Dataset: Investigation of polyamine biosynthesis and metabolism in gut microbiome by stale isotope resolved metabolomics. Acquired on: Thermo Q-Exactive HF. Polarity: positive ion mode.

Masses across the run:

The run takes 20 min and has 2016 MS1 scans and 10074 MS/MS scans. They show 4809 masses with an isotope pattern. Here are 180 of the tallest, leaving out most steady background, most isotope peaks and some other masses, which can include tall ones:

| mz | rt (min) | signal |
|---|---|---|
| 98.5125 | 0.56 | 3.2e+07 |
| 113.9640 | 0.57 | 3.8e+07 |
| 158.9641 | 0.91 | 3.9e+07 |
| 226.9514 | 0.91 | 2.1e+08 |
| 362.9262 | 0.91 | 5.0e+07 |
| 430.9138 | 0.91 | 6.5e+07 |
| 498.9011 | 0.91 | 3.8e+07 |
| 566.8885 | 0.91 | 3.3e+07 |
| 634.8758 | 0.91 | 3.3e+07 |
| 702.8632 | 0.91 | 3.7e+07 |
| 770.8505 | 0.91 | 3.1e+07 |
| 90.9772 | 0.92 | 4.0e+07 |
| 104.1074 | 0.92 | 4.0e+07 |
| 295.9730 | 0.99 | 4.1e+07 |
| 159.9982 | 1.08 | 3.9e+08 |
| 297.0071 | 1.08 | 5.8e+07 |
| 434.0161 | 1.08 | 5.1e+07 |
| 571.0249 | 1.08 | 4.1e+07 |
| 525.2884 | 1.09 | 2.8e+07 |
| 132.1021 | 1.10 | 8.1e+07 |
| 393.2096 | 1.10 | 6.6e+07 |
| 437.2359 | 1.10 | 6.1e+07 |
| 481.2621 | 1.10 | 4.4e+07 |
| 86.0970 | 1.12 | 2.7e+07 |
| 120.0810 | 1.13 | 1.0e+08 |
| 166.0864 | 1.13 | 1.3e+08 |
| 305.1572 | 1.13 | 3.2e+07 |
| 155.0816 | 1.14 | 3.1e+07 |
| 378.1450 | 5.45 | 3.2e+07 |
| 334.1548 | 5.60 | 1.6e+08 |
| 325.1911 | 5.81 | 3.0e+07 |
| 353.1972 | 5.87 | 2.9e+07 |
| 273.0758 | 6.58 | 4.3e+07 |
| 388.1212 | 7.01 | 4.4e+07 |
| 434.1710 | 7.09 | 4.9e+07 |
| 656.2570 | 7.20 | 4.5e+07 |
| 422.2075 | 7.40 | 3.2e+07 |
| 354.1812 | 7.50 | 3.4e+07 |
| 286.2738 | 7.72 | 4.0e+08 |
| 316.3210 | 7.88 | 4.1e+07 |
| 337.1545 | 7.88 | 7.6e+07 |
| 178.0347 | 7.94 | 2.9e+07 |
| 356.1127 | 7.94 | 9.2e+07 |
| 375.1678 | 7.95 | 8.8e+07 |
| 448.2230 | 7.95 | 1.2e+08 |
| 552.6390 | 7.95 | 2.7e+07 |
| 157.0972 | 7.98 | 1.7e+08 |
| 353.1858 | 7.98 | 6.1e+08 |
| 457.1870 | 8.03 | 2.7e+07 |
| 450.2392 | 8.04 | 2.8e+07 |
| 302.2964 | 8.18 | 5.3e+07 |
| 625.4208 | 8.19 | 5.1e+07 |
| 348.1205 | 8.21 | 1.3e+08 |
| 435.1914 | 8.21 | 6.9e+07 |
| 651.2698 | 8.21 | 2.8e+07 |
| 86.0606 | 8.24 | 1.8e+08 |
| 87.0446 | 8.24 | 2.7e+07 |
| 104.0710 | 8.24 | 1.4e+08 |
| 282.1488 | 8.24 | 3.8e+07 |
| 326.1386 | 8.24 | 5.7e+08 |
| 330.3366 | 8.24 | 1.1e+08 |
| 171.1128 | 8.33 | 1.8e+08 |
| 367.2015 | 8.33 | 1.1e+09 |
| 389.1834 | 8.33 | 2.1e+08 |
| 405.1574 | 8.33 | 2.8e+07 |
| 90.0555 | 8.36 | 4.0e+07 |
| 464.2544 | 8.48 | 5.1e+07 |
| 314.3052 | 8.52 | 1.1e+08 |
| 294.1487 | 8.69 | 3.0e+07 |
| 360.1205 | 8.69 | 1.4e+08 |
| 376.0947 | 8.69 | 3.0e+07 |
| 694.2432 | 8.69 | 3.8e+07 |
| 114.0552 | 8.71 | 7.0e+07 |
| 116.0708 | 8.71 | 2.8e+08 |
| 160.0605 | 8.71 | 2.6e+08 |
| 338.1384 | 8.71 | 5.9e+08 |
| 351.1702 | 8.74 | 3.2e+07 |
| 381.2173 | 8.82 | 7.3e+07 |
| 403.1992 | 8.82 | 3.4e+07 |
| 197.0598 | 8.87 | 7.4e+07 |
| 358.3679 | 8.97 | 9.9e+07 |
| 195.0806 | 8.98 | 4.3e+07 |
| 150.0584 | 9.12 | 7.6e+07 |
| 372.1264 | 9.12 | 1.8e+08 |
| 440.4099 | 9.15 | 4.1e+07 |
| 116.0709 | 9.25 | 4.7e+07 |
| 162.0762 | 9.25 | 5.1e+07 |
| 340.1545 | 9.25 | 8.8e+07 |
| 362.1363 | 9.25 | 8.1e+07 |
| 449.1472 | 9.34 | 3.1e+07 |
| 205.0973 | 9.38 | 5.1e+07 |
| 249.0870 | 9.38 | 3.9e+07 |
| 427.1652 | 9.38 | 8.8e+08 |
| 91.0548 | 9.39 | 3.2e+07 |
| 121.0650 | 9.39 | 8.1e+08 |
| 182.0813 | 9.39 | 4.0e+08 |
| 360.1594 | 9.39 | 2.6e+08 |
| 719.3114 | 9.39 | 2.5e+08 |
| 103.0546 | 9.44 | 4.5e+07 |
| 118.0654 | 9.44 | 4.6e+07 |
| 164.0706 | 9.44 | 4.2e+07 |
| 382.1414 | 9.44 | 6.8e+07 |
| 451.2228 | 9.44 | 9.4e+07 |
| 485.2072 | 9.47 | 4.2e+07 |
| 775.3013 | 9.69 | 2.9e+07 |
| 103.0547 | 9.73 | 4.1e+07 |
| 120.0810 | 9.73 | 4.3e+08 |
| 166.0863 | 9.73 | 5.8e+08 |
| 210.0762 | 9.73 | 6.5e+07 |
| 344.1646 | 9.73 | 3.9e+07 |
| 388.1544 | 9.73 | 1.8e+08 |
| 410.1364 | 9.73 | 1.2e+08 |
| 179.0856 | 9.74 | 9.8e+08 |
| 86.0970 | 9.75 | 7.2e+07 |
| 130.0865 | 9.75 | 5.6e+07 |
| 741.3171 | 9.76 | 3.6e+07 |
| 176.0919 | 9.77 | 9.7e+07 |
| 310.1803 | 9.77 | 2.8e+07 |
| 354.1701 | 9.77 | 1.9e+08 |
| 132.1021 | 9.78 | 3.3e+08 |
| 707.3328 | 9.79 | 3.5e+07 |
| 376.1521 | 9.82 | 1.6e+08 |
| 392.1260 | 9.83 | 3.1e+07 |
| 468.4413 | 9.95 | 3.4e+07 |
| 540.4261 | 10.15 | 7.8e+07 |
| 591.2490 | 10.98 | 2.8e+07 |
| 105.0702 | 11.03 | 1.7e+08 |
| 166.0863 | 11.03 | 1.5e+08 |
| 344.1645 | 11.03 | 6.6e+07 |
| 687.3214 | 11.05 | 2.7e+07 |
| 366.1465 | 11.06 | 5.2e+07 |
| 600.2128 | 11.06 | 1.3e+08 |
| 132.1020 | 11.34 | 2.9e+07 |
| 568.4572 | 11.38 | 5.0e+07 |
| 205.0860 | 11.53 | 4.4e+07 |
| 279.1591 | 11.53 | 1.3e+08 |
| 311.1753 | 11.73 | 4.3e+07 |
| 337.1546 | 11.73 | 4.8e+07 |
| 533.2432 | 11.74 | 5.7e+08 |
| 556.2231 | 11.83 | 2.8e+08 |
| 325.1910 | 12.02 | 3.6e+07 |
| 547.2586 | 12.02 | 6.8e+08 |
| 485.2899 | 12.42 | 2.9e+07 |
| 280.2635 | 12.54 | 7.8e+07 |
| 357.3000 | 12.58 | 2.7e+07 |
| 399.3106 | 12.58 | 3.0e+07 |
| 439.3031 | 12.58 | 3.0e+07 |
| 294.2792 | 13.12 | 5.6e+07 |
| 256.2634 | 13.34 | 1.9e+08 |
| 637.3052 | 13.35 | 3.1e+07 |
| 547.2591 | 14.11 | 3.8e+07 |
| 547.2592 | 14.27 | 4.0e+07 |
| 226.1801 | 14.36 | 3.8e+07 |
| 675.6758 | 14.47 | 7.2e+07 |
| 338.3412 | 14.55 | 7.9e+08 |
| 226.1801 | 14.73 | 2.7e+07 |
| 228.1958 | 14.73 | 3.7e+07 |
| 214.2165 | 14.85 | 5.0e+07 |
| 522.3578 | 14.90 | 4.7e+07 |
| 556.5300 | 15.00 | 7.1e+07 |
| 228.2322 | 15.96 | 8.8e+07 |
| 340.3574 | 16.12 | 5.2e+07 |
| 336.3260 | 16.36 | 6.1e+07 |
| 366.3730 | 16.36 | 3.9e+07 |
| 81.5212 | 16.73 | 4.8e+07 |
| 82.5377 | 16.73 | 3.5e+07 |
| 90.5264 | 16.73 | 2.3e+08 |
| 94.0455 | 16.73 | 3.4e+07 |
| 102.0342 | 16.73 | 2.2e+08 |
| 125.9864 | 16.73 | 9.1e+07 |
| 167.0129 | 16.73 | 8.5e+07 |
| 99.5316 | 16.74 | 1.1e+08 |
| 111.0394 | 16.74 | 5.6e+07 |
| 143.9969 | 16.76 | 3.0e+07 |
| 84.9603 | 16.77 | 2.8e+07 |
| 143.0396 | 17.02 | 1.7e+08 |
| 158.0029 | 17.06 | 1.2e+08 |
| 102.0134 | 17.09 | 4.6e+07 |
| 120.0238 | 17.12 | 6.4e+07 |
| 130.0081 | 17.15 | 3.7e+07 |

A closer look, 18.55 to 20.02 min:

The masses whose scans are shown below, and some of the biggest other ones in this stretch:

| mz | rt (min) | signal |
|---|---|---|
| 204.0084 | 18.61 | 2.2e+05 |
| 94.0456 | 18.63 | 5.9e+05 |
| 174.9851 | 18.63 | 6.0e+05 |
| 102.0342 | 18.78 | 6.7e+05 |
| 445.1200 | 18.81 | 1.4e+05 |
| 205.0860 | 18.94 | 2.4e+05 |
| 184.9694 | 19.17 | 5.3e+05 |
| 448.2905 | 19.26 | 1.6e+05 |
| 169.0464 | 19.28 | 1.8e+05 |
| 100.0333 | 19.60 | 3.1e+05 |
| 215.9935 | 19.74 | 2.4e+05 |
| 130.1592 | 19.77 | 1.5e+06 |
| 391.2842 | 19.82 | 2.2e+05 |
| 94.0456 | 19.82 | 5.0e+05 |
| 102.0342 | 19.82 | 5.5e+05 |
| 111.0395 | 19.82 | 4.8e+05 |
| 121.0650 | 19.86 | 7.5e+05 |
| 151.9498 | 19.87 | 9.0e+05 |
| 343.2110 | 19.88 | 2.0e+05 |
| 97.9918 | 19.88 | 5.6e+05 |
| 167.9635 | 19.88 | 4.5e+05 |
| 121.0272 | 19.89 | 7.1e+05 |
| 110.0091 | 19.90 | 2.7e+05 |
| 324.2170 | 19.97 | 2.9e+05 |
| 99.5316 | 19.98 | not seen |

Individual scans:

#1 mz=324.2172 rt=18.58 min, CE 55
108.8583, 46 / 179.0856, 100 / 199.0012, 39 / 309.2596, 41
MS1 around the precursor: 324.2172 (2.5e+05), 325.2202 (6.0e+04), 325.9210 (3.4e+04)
Best ion formula, uncertain: C18H30NO4+. Much of the strong signal is not assigned to this ion.

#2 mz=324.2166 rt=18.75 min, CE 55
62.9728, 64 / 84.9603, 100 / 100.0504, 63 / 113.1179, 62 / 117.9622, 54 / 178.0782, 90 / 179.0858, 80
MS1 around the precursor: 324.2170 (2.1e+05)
Best ion formula, uncertain: C18H30NO4+. A better scan would help confirm this. Much of the strong signal is not assigned to this ion.

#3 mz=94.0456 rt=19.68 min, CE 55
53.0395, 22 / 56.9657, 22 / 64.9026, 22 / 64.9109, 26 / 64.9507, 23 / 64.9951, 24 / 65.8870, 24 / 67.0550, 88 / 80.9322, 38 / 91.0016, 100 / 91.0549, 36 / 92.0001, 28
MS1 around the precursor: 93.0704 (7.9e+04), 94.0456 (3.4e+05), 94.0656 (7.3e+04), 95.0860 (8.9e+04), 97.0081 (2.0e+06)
No formula scored well. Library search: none.

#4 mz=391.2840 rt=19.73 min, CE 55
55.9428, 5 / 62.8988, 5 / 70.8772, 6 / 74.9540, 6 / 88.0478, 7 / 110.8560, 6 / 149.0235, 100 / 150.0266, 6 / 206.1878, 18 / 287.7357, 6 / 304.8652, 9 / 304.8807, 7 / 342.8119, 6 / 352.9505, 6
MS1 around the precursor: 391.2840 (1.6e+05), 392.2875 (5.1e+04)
Best ion formula, uncertain: C24H39O4+. Likely class: Benzene and substituted derivatives.
Peaks:
  m/z 149.0235 C8H5O3+

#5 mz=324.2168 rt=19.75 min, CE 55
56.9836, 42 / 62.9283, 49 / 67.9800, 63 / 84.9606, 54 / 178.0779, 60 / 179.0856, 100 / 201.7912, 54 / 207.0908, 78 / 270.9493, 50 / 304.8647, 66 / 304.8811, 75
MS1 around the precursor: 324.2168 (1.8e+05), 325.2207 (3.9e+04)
Best ion formula, uncertain: C18H30NO4+. A better scan would help confirm this. Much of the strong signal is not assigned to this ion.

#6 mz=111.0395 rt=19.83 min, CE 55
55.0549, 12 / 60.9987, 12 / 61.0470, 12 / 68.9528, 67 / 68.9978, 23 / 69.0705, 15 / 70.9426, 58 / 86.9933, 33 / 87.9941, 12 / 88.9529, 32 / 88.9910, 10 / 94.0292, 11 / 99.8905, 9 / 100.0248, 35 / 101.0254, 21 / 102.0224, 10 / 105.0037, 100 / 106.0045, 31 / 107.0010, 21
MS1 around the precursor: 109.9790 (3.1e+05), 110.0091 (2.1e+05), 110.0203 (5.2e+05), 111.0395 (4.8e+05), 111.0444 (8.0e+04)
No formula scored well. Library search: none.

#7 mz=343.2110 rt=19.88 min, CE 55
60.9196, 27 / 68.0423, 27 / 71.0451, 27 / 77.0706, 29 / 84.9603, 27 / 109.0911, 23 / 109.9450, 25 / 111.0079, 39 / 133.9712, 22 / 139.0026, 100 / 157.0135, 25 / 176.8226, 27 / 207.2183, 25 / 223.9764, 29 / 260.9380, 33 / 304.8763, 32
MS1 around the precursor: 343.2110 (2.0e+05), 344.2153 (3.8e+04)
Best ion formula, uncertain: C18H31O6+. A better scan would help confirm this. Much of the strong signal is not assigned to this ion.

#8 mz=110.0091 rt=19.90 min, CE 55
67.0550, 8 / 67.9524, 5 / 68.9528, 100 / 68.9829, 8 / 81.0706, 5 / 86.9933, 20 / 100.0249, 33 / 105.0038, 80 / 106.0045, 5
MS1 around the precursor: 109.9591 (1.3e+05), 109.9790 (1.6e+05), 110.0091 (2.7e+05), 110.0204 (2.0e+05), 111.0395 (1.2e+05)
No formula scored well. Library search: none. The spectrum may be mixed.

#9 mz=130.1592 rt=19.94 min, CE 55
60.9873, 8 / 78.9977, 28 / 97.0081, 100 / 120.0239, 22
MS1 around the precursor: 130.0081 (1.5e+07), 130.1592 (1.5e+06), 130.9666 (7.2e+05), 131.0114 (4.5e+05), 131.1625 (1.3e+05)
Best ion formula, uncertain: C8H20N+. Much of the strong signal is not assigned to this ion. The spectrum may be mixed.

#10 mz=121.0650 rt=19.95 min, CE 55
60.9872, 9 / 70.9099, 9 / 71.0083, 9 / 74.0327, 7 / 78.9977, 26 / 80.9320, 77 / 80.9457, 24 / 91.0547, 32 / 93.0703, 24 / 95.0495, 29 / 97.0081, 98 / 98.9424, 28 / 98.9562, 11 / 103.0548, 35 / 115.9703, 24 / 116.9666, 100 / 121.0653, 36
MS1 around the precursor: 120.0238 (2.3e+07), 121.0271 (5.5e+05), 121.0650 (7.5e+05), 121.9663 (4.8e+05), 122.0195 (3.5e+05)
The ion is C8H9O+. Much of the strong signal is not assigned to this ion.

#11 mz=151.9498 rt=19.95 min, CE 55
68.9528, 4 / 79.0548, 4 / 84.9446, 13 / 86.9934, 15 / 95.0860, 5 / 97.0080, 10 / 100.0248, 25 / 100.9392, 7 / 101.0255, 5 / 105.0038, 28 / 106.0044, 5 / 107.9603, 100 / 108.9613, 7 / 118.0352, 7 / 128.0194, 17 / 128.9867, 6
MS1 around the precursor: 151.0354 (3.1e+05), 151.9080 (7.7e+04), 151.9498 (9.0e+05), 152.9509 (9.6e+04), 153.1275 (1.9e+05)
Neutral losses: CO2 to 107.9603. No formula scored well. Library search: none.

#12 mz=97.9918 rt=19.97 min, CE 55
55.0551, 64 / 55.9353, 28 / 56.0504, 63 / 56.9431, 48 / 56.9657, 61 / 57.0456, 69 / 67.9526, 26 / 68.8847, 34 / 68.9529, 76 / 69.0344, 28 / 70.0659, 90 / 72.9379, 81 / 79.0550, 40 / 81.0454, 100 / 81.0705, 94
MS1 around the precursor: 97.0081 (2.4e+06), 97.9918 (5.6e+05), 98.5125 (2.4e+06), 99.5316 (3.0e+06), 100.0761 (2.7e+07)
Likely inorganic or metal-containing ion. A better scan would help confirm this. The spectrum may be mixed.

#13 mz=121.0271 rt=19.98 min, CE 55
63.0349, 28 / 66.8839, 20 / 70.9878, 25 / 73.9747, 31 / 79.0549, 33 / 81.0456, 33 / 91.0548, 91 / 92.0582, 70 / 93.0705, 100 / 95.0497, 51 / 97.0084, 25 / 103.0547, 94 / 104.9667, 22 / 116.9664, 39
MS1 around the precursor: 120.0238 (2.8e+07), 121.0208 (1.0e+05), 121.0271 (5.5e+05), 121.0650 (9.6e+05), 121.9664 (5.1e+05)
No formula scored well. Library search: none. The spectrum may be mixed.

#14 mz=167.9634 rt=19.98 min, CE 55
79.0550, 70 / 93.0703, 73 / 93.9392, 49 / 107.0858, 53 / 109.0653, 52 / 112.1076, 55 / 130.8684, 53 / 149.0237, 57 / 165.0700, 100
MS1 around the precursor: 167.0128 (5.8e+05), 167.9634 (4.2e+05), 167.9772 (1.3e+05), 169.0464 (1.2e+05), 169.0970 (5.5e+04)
Likely inorganic or metal-containing ion. A better scan would help confirm this.

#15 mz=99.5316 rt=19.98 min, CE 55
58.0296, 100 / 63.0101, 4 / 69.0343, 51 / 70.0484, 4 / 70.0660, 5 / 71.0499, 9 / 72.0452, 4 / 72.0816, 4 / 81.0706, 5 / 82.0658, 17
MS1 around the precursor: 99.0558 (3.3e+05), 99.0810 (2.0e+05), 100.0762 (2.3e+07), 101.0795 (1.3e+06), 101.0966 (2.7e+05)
No formula scored well. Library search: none.

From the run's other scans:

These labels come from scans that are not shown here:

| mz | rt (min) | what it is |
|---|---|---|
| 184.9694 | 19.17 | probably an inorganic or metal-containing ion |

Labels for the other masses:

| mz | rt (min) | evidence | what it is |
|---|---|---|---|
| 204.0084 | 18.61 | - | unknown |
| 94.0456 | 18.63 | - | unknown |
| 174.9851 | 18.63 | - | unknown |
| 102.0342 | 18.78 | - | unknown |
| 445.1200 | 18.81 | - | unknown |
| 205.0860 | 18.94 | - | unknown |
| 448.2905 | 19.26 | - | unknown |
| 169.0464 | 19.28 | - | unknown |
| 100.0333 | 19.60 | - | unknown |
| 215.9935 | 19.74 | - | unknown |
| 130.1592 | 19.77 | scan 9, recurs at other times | tentatively C8H20N+ (the spectrum may be mixed) (perhaps background, or a peak's tail) |
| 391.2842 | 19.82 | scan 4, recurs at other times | tentatively C24H39O4+ (perhaps background, or a peak's tail) |
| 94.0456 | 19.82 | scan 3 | unknown |
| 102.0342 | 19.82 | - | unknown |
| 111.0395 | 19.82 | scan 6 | unknown |
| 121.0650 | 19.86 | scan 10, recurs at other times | probably C8H9O+ (the spectrum may be mixed) (perhaps background, or a peak's tail) |
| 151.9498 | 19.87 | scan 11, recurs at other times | unknown (perhaps background, or a peak's tail) |
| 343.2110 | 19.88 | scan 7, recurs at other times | tentatively C18H31O6+ (the spectrum may be mixed) (perhaps background, or a peak's tail) |
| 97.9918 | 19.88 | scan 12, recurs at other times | probably an inorganic or metal-containing ion (perhaps background, or a peak's tail) |
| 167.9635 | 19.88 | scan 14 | probably an inorganic or metal-containing ion |
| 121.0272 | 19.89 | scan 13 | unknown |
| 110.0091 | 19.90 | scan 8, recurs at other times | unknown (perhaps background, or a peak's tail) |
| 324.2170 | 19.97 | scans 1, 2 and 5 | tentatively C18H30NO4+ (the spectrum may be mixed) |
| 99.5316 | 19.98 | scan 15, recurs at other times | unknown (perhaps background, or a peak's tail) |